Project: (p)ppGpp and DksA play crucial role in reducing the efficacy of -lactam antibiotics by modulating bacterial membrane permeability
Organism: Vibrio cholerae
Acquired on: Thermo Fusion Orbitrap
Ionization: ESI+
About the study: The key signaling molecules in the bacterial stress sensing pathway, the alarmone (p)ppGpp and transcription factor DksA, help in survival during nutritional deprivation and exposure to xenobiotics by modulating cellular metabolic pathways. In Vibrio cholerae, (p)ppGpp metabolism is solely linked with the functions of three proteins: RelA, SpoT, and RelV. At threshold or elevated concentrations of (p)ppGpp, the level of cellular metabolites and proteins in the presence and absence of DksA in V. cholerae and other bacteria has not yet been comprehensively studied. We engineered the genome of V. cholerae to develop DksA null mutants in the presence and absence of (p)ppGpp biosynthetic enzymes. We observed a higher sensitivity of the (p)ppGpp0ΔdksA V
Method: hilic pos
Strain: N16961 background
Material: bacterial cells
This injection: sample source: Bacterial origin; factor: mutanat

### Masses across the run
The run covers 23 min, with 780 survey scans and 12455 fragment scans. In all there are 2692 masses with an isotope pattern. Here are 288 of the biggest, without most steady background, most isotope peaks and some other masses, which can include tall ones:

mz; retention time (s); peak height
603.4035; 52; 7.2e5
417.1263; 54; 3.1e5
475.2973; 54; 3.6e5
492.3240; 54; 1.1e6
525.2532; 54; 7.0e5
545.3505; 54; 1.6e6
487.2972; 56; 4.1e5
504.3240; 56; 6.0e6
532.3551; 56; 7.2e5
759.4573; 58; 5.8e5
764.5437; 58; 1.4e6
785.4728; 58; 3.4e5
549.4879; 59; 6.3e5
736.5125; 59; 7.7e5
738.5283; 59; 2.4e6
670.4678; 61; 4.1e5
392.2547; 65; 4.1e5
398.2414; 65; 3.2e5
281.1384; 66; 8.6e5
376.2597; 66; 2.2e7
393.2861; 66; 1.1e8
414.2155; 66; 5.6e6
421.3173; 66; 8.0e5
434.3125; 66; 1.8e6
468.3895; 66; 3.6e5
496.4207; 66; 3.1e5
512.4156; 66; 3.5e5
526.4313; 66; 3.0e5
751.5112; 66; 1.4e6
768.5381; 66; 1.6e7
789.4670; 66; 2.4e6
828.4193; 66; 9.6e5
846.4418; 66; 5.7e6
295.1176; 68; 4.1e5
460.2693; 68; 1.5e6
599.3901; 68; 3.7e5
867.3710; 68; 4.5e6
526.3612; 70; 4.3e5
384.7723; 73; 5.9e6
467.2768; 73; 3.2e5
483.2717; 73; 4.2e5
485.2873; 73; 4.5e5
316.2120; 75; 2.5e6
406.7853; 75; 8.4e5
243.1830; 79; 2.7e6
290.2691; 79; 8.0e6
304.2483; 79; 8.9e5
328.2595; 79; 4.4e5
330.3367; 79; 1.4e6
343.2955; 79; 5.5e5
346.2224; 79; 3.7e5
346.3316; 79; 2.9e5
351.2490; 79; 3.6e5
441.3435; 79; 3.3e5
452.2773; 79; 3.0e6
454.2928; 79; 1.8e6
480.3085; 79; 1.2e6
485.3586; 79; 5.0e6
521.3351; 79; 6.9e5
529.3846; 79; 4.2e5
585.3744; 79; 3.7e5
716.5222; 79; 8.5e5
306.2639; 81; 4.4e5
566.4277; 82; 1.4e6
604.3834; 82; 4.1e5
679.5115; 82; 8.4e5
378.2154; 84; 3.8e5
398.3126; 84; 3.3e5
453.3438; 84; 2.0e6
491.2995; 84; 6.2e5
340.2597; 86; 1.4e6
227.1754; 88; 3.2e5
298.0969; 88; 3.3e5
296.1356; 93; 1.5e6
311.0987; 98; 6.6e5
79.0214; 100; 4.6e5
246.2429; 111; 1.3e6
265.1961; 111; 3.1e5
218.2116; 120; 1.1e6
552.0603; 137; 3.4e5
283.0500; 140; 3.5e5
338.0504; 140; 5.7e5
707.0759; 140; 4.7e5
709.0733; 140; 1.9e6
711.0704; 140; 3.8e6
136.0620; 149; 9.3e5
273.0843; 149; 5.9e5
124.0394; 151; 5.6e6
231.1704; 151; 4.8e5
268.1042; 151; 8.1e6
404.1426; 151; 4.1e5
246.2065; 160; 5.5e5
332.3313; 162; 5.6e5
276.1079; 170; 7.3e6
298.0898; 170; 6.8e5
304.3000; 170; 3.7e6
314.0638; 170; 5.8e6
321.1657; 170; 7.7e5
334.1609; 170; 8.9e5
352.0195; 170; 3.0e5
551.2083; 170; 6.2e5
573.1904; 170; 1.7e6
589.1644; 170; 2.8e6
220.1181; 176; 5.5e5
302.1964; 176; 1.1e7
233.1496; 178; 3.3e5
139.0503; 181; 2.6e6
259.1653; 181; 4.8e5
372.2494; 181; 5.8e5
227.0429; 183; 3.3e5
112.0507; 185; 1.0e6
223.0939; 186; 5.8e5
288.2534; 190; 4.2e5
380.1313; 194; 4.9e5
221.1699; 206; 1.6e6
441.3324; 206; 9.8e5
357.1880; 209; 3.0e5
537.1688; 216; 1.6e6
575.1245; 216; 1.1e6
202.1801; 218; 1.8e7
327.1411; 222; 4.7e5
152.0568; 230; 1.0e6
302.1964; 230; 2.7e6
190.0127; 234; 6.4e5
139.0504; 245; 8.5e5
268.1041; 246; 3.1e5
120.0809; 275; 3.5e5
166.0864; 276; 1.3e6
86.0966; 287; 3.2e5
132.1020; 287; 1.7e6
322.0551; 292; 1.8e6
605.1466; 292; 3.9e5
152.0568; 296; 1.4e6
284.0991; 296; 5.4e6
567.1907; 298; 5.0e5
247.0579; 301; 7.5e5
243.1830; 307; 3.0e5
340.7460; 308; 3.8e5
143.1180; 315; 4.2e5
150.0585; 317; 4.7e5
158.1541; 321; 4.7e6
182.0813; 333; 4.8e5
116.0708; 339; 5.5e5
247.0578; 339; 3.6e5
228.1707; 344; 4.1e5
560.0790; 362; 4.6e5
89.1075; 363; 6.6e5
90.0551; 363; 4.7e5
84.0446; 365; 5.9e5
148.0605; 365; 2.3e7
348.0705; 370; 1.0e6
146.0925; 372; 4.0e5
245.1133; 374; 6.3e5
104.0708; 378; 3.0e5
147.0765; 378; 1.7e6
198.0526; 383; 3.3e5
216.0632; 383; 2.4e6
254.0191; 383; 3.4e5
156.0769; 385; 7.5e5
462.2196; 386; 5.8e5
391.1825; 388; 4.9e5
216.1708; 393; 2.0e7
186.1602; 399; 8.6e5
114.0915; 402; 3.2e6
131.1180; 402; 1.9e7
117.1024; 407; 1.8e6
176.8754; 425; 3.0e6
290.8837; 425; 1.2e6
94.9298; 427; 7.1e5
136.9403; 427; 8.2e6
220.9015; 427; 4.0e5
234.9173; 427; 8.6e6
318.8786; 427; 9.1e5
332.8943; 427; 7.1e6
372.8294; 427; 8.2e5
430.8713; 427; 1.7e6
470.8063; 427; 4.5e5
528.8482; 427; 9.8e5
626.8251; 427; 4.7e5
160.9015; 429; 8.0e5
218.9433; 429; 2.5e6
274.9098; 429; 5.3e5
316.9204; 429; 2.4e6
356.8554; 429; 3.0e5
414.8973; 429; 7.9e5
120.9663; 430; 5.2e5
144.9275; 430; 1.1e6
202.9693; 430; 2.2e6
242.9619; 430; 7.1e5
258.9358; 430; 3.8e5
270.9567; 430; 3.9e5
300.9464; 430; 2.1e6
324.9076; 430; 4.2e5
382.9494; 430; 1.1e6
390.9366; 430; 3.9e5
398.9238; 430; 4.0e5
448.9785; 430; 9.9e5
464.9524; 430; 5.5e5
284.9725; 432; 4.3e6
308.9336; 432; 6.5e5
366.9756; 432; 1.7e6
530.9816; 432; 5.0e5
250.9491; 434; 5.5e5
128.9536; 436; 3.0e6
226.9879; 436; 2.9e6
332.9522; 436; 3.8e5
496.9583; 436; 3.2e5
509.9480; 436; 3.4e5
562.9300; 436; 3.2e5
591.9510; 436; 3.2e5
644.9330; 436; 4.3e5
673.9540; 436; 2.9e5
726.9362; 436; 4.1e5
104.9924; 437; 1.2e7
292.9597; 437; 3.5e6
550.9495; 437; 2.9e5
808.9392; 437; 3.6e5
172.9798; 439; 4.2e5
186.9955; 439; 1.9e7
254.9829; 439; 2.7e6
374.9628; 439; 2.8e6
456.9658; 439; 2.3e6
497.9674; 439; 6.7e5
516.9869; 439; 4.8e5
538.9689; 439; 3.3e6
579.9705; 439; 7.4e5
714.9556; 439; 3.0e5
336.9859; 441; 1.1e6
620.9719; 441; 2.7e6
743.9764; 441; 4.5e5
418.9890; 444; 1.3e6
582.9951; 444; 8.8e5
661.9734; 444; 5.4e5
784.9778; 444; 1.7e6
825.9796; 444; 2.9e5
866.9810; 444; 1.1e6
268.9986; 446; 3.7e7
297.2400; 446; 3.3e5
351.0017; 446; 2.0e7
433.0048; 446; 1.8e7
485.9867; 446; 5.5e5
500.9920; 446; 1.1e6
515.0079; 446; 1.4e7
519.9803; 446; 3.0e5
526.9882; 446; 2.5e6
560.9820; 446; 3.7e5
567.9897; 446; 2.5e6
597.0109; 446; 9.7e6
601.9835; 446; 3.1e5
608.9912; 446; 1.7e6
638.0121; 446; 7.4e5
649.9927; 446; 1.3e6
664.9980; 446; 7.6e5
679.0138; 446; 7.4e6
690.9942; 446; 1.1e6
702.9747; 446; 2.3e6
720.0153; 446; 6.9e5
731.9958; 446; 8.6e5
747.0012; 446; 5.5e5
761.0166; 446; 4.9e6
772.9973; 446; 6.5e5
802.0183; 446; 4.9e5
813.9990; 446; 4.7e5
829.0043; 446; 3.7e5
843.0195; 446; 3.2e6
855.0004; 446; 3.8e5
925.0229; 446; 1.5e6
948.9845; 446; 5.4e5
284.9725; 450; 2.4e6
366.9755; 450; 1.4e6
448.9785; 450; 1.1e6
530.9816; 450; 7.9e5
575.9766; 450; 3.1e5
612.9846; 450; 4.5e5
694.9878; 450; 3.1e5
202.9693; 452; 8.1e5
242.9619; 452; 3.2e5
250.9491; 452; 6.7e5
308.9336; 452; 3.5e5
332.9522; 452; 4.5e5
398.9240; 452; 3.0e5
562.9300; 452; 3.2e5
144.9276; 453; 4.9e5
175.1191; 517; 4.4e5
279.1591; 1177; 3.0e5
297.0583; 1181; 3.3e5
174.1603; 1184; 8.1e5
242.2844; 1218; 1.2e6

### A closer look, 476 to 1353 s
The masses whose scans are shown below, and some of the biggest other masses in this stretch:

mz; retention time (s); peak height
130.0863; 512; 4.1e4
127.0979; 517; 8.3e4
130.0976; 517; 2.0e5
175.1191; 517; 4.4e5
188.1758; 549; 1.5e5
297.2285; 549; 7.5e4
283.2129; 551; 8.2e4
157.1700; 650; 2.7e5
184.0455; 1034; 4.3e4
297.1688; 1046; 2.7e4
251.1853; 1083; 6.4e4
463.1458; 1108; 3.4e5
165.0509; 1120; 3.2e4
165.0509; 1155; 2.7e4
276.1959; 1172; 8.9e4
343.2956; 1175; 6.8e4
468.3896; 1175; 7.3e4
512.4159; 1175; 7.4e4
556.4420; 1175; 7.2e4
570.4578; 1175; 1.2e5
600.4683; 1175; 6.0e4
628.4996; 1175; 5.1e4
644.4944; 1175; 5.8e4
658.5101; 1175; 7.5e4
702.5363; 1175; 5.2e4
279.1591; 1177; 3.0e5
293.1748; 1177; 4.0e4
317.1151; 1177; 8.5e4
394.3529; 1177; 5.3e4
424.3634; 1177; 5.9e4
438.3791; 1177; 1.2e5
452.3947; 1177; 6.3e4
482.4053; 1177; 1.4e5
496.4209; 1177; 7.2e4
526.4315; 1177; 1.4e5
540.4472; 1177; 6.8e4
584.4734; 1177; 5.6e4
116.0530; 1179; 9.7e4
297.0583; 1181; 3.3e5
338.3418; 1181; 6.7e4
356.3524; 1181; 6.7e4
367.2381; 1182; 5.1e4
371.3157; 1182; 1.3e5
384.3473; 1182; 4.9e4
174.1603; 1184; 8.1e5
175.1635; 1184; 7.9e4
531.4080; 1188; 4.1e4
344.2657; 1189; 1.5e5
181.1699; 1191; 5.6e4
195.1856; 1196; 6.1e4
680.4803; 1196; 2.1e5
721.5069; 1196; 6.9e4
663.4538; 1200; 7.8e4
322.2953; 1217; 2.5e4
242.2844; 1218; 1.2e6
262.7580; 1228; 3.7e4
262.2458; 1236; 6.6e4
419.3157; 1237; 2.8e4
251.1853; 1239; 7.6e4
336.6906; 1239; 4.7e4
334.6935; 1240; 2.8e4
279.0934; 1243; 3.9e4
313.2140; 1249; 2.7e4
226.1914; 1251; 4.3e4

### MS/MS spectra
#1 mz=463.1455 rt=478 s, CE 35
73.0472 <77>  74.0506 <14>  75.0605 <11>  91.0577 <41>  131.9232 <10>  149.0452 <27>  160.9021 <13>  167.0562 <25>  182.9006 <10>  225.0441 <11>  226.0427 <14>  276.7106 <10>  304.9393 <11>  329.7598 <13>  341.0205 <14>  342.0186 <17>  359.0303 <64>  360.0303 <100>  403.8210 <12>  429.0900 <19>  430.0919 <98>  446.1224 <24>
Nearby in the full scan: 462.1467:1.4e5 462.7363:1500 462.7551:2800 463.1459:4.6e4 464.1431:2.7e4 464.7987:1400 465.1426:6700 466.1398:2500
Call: Likely siloxane background ion.

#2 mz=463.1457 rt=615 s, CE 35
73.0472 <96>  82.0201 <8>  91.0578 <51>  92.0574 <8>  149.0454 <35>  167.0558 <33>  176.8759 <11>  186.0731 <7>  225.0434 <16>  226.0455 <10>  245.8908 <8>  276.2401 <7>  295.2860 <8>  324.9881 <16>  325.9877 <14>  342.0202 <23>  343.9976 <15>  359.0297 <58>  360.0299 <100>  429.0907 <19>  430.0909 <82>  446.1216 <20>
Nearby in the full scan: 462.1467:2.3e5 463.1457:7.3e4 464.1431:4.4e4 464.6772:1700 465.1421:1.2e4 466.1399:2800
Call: Likely siloxane background ion.

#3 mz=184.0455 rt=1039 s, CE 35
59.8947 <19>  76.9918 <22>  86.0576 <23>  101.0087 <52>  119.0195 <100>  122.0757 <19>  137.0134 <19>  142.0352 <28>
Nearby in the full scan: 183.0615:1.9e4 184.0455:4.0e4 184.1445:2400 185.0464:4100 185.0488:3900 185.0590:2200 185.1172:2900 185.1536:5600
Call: Reads as magnesium adduct ion (MgC6H10NO4+).

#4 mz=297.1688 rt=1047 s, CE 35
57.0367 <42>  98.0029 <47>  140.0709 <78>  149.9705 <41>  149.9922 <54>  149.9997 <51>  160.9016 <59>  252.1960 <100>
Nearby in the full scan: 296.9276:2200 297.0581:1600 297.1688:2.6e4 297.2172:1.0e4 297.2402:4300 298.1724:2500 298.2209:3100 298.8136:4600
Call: Ion formula C12H26KN4O2+; adduct and structure open. Another ion of the same compound would help confirm this. Much of the strong signal is not assigned to this ion.

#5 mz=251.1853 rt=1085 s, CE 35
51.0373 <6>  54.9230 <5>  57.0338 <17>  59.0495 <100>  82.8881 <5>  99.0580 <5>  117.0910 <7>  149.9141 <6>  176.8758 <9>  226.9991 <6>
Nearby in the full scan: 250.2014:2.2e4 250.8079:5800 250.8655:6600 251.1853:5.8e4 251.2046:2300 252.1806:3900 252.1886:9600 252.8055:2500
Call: C12H27O5+; most likely C12H26O5 as [M+H]+. No structure assigned. This scan alone may not settle the call.
Annotated peaks:
- 57.0338 C3H5O+
- 59.0495 C3H7O+
- 117.0910 C6H13O2+
Structure candidates for C12H26O5 [M+H]+, most likely first:
- Tetrapropylene glycol, CC(O)COC(C)COC(C)COC(C)CO (47%)
- CC(O)COC(C)COCC(C)OCC(C)O (5%)
- 1-[2-[2-(2-hydroxypropoxy)propoxy]propoxy]propan-2-ol, CC(O)COCC(C)OCC(C)OCC(C)O (5%)
- CC(O)COCC(C)OC(C)COCC(C)O (4%)
- something else (39%)

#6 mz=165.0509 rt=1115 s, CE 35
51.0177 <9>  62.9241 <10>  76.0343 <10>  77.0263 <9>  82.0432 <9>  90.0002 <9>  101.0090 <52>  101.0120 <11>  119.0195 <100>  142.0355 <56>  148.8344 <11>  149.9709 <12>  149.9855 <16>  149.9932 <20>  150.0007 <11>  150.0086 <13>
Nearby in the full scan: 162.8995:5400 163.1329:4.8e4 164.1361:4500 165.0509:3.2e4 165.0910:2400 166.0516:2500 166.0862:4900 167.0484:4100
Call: Reads as magnesium adduct ion (MgC6H9N2O2+).

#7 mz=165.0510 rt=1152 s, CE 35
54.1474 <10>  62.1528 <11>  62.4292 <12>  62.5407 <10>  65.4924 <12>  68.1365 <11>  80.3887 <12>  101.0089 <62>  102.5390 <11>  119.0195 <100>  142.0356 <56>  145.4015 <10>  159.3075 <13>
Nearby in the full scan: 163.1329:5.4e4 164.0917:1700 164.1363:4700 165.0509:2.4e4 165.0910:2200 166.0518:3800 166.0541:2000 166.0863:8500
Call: Reads as magnesium adduct ion (MgC6H9N2O2+).

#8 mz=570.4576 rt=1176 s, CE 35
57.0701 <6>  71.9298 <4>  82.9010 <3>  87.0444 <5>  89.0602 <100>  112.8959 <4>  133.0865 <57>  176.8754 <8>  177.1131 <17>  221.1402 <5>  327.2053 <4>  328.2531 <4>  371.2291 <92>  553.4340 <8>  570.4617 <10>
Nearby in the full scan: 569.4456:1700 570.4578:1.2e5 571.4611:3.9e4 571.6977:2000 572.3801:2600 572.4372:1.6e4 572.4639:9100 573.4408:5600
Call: C29H64NO9+; most likely C29H60O9 as [M+NH4]+. No structure assigned. Class: Organooxygen compounds.
Annotated peaks:
- 57.0701 C4H9+
- 87.0444 C4H7O2+
- 89.0602 C4H9O2+
- 133.0865 C6H13O3+
- 177.1131 C8H17O4+
- 221.1402 C10H21O5+
- 371.2291 C16H35O9+
- 553.4340 C29H61O9+ (NH3 lost)
- 570.4617 C29H64NO9+ precursor
Structure candidates for C29H60O9 [M+NH4]+, most likely first:
- CCCCCCCCCCCC(C)OCCOCCOCCOCCOCCOCCOCCOCCO (26%)
- CCCCCCCCCCCCCOCCOCCOCCOCCOCCOCCOCCOCCO (14%)
- CCCCCCCCCCC(CC)OCCOCCOCCOCCOCCOCCOCCOCCO (in silico) (4%)
- CCCCCCC(CCCCCC)OCCOCCOCCOCCOCCOCCOCCOCCO (in silico) (3%)
- something else (53%)

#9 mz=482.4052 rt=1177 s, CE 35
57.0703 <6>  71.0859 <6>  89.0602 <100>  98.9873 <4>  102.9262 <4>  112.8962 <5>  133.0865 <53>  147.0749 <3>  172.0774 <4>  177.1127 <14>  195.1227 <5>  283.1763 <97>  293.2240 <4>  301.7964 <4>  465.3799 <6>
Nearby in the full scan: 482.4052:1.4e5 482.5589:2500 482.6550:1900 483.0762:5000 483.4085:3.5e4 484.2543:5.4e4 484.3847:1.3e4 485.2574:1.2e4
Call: C25H56NO7+; most likely C25H52O7 as [M+NH4]+. No structure assigned. Class: Organooxygen compounds.
Annotated peaks:
- 57.0703 C4H9+
- 71.0859 C5H11+
- 195.1227 C8H19O5+
- 283.1763 C12H27O7+
- 465.3799 C25H53O7+ (NH3 lost)
Structure candidates for C25H52O7 [M+NH4]+, most likely first:
- CCCCCCCCCCCCCOCCOCCOCCOCCOCCOCCO (28%)
- CCCCCCCCCCCC(C)OCCOCCOCCOCCOCCOCCO (in silico) (6%)
- something else (66%)

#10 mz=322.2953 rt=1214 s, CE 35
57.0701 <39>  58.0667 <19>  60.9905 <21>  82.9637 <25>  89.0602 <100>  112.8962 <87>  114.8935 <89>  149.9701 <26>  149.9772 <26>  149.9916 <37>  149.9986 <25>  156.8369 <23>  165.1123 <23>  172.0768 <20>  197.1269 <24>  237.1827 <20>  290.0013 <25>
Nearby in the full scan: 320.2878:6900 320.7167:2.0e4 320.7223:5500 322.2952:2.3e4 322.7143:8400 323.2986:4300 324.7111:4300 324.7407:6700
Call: Unknown.

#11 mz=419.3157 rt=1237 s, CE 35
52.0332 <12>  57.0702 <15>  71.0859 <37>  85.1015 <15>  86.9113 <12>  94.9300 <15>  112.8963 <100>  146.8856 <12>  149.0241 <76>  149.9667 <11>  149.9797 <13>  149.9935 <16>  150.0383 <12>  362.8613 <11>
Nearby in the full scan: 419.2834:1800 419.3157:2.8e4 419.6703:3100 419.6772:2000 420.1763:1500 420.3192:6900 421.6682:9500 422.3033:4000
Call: Tentative composition C26H43O4+. This scan alone may not settle the call. Much of the strong signal is not assigned to this ion.

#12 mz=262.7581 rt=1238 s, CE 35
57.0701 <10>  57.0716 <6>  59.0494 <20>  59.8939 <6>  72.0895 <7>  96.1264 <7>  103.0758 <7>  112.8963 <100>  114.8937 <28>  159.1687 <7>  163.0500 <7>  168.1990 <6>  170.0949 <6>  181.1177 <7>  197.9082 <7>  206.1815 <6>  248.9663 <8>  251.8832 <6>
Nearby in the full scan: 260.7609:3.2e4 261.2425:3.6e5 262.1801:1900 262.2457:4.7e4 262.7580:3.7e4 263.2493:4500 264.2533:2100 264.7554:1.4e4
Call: Likely inorganic or metal-containing ion. This scan alone may not settle the call. The spectrum may be mixed.

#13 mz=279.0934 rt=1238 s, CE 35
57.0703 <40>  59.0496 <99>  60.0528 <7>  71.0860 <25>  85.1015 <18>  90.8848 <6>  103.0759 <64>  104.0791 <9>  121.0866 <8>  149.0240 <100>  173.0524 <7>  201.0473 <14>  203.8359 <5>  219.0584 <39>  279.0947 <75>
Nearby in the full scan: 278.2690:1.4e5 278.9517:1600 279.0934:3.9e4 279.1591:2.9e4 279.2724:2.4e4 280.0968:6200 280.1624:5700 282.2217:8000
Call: Tentative composition C18H16OP+. The spectrum may be mixed.

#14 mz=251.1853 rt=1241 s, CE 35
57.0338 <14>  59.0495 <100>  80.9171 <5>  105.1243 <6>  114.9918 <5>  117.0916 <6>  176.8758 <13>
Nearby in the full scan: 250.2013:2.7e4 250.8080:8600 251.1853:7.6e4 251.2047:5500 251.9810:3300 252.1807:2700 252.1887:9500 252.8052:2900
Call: Tentatively Tetrapropylene glycol, CC(O)COC(C)COC(C)COC(C)CO (C12H26O5, [M+H]+). Class: Organooxygen compounds.
Annotated peaks:
- 57.0338 C3H5O+
- 59.0495 C3H7O+
- 117.0916 C6H13O2+
Structure candidates for C12H26O5 [M+H]+, most likely first:
- Tetrapropylene glycol, CC(O)COC(C)COC(C)COC(C)CO (53%)
- CC(O)COC(C)COCC(C)OCC(C)O (6%)
- 1-[2-[2-(2-hydroxypropoxy)propoxy]propoxy]propan-2-ol, CC(O)COCC(C)OCC(C)OCC(C)O (5%)
- CC(O)COCC(C)OC(C)COCC(C)O (5%)
- 3-[3-[3-(3-hydroxypropoxy)propoxy]propoxy]propan-1-ol, OCCCOCCCOCCCOCCCO (5%)
- something else (26%)

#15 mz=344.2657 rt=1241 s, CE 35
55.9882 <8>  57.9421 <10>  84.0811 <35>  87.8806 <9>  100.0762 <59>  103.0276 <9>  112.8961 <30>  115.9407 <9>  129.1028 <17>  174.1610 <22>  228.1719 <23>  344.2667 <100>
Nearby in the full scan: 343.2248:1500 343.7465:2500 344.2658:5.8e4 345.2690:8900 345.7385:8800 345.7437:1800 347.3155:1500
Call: Not annotated.

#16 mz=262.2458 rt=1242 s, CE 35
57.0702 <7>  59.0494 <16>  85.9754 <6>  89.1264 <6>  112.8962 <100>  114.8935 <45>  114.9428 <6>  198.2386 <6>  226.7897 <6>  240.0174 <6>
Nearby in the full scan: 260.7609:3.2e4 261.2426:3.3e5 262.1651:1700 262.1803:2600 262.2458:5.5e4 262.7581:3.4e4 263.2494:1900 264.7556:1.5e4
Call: Ion formula C15H33O3+; adduct and structure open. The selected precursor is its M+1 isotope peak.

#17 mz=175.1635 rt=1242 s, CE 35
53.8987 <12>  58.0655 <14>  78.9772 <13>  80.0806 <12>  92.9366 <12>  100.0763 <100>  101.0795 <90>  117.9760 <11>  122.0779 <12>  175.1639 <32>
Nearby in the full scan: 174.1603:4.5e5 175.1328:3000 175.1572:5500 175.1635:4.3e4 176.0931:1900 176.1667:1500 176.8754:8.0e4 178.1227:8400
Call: Ion formula C8H20N3O+; adduct and structure open. The selected precursor is its M+1 isotope peak.

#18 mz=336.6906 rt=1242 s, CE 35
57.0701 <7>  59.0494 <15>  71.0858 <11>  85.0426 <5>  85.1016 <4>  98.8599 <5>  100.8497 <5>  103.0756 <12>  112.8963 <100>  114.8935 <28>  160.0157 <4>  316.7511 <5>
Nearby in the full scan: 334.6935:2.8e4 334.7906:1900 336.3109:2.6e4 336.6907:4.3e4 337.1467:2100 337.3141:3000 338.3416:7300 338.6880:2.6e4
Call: Likely inorganic or metal-containing ion.

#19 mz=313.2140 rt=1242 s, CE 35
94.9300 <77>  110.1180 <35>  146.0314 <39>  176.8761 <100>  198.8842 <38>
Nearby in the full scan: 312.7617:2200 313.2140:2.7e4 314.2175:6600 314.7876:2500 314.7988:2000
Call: Ion formula C16H34KO3+; adduct and structure open. Another ion of the same compound would help confirm this. Much of the strong signal is not assigned to this ion.

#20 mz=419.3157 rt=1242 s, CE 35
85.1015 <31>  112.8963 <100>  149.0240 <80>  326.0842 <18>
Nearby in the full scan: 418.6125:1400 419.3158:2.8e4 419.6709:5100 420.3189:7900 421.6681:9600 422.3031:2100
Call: Tentative composition C26H43O4+.

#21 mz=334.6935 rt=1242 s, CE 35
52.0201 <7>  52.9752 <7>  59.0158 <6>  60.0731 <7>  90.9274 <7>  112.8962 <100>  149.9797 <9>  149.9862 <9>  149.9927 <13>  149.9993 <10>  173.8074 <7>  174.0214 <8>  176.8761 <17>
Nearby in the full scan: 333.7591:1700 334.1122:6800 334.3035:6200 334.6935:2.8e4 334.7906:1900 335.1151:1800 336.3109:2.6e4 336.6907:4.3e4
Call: Likely inorganic or metal-containing ion.

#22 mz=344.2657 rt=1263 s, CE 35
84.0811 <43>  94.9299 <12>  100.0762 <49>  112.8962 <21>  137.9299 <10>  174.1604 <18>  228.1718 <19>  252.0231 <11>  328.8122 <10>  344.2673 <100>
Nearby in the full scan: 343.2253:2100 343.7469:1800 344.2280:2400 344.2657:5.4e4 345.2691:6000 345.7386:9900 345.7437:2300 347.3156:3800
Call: Not annotated.

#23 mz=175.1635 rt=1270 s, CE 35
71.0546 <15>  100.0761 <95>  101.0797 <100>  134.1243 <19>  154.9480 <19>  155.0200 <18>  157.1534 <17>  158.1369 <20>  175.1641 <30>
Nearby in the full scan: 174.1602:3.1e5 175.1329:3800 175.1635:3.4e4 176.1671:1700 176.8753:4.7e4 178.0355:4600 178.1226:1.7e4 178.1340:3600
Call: Ion formula C8H20N3O+; adduct and structure open. The selected precursor is its M+1 isotope peak.

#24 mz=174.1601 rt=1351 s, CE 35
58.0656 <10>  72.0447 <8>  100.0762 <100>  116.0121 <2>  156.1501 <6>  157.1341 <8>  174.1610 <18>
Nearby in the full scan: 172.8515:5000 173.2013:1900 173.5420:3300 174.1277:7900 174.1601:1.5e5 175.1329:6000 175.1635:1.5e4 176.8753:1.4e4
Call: Tentatively N-[3-(3-aminopropylamino)propyl]acetamide, CC(=O)NCCCNCCCN (C8H19N3O, [M+H]+).
Annotated peaks:
- 58.0656 C3H8N+
- 72.0447 C3H6NO+
- 100.0762 C5H10NO+ (C3H10N2 lost)
- 156.1501 C8H18N3+ (H2O lost)
- 157.1341 C8H17N2O+ (NH3 lost)
- 174.1610 C8H20N3O+ precursor
Structure candidates for C8H19N3O [M+H]+, most likely first:
- N-[3-(3-aminopropylamino)propyl]acetamide, CC(=O)NCCCNCCCN (52%)
- something else (48%)

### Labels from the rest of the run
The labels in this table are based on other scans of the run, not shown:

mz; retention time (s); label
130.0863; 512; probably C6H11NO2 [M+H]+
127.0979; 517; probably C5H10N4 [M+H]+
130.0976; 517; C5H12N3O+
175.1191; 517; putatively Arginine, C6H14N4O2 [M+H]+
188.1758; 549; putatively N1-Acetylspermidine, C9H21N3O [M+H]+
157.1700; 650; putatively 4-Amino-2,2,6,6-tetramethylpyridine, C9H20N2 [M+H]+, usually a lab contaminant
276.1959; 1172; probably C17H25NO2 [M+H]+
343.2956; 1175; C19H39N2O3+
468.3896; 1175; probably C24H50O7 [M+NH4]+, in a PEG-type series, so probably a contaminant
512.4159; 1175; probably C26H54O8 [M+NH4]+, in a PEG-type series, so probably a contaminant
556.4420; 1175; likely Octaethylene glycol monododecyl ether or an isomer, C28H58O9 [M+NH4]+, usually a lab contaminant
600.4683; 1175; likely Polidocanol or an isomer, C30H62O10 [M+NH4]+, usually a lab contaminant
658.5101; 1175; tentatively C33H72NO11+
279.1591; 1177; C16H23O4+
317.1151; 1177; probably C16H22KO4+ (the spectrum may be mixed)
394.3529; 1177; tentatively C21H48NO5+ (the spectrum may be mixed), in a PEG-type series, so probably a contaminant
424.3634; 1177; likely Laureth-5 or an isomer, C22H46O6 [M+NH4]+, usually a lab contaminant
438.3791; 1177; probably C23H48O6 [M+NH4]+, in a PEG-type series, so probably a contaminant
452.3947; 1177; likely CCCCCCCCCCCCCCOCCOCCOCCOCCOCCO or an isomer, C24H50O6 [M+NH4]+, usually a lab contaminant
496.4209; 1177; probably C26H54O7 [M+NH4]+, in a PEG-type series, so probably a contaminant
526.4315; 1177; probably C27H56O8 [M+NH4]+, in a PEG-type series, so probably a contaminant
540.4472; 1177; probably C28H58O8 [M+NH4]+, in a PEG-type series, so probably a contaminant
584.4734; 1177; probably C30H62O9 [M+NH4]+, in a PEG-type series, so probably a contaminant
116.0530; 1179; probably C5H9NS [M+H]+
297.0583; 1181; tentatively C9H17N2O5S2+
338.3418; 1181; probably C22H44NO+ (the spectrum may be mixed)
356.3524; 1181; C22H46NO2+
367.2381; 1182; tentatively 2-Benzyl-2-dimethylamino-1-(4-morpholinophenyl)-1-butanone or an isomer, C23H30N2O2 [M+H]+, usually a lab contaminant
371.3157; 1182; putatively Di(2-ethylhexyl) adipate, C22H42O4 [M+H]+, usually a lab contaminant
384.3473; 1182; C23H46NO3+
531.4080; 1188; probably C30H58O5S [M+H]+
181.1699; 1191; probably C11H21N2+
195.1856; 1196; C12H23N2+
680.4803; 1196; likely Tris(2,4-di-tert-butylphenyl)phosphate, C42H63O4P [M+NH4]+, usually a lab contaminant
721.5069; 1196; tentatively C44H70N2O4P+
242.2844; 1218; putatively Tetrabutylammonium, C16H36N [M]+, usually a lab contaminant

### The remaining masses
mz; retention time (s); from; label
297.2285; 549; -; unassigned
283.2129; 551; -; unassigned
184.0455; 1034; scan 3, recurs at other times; probably a magnesium adduct ion (perhaps background, or a peak's tail)
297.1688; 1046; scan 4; probably C12H26KN4O2+ (the spectrum may be mixed)
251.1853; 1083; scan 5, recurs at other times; probably C12H26O5 [M+H]+ (perhaps background, or a peak's tail)
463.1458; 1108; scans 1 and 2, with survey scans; probably an isotope peak of 462.1469
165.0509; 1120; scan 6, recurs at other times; probably a magnesium adduct ion (perhaps background, or a peak's tail)
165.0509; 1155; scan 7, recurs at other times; probably a magnesium adduct ion (perhaps background, or a peak's tail)
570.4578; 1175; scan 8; probably C29H60O9 [M+NH4]+, in a PEG-type series, so probably a contaminant
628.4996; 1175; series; likely an ethoxylated polymer, one of a series 44.026 Da apart in neutral mass
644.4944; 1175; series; likely an ethoxylated polymer, one of a series 44.026 Da apart in neutral mass
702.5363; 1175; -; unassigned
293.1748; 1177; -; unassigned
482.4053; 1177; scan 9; probably C25H52O7 [M+NH4]+, in a PEG-type series, so probably a contaminant
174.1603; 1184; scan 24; tentatively N-[3-(3-aminopropylamino)propyl]acetamide, C8H19N3O [M+H]+
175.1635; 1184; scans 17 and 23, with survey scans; probably an isotope peak of 174.1603
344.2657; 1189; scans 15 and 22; unassigned
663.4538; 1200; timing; probably [M+H]+ of the molecule that gives 680.4803 (likely Tris(2,4-di-tert-butylphenyl)phosphate), usually a lab contaminant
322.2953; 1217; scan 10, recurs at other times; unassigned (perhaps background, or a peak's tail)
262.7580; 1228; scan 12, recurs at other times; probably an inorganic or metal-containing ion (perhaps background, or a peak's tail)
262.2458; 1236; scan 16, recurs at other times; perhaps an isotope peak of C15H33O3+ (perhaps background, or a peak's tail)
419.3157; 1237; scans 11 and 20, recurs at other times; tentatively C26H43O4+ (the spectrum may be mixed) (perhaps background, or a peak's tail)
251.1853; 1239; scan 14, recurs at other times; tentatively Tetrapropylene glycol, C12H26O5 [M+H]+, usually a lab contaminant (perhaps background, or a peak's tail)
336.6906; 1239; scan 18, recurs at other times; probably an inorganic or metal-containing ion (perhaps background, or a peak's tail)
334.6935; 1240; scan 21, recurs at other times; probably an inorganic or metal-containing ion (perhaps background, or a peak's tail)
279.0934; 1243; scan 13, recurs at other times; tentatively C18H16OP+ (the spectrum may be mixed) (perhaps background, or a peak's tail)
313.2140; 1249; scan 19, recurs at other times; probably C16H34KO3+ (the spectrum may be mixed) (perhaps background, or a peak's tail)
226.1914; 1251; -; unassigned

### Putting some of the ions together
- At 1196 s, 2 masses probably come from one molecule, likely Tris(2,4-di-tert-butylphenyl)phosphate (C42H63O4P), usually a lab contaminant: 680.4803 [M+NH4]+ and 663.4538 [M+H]+.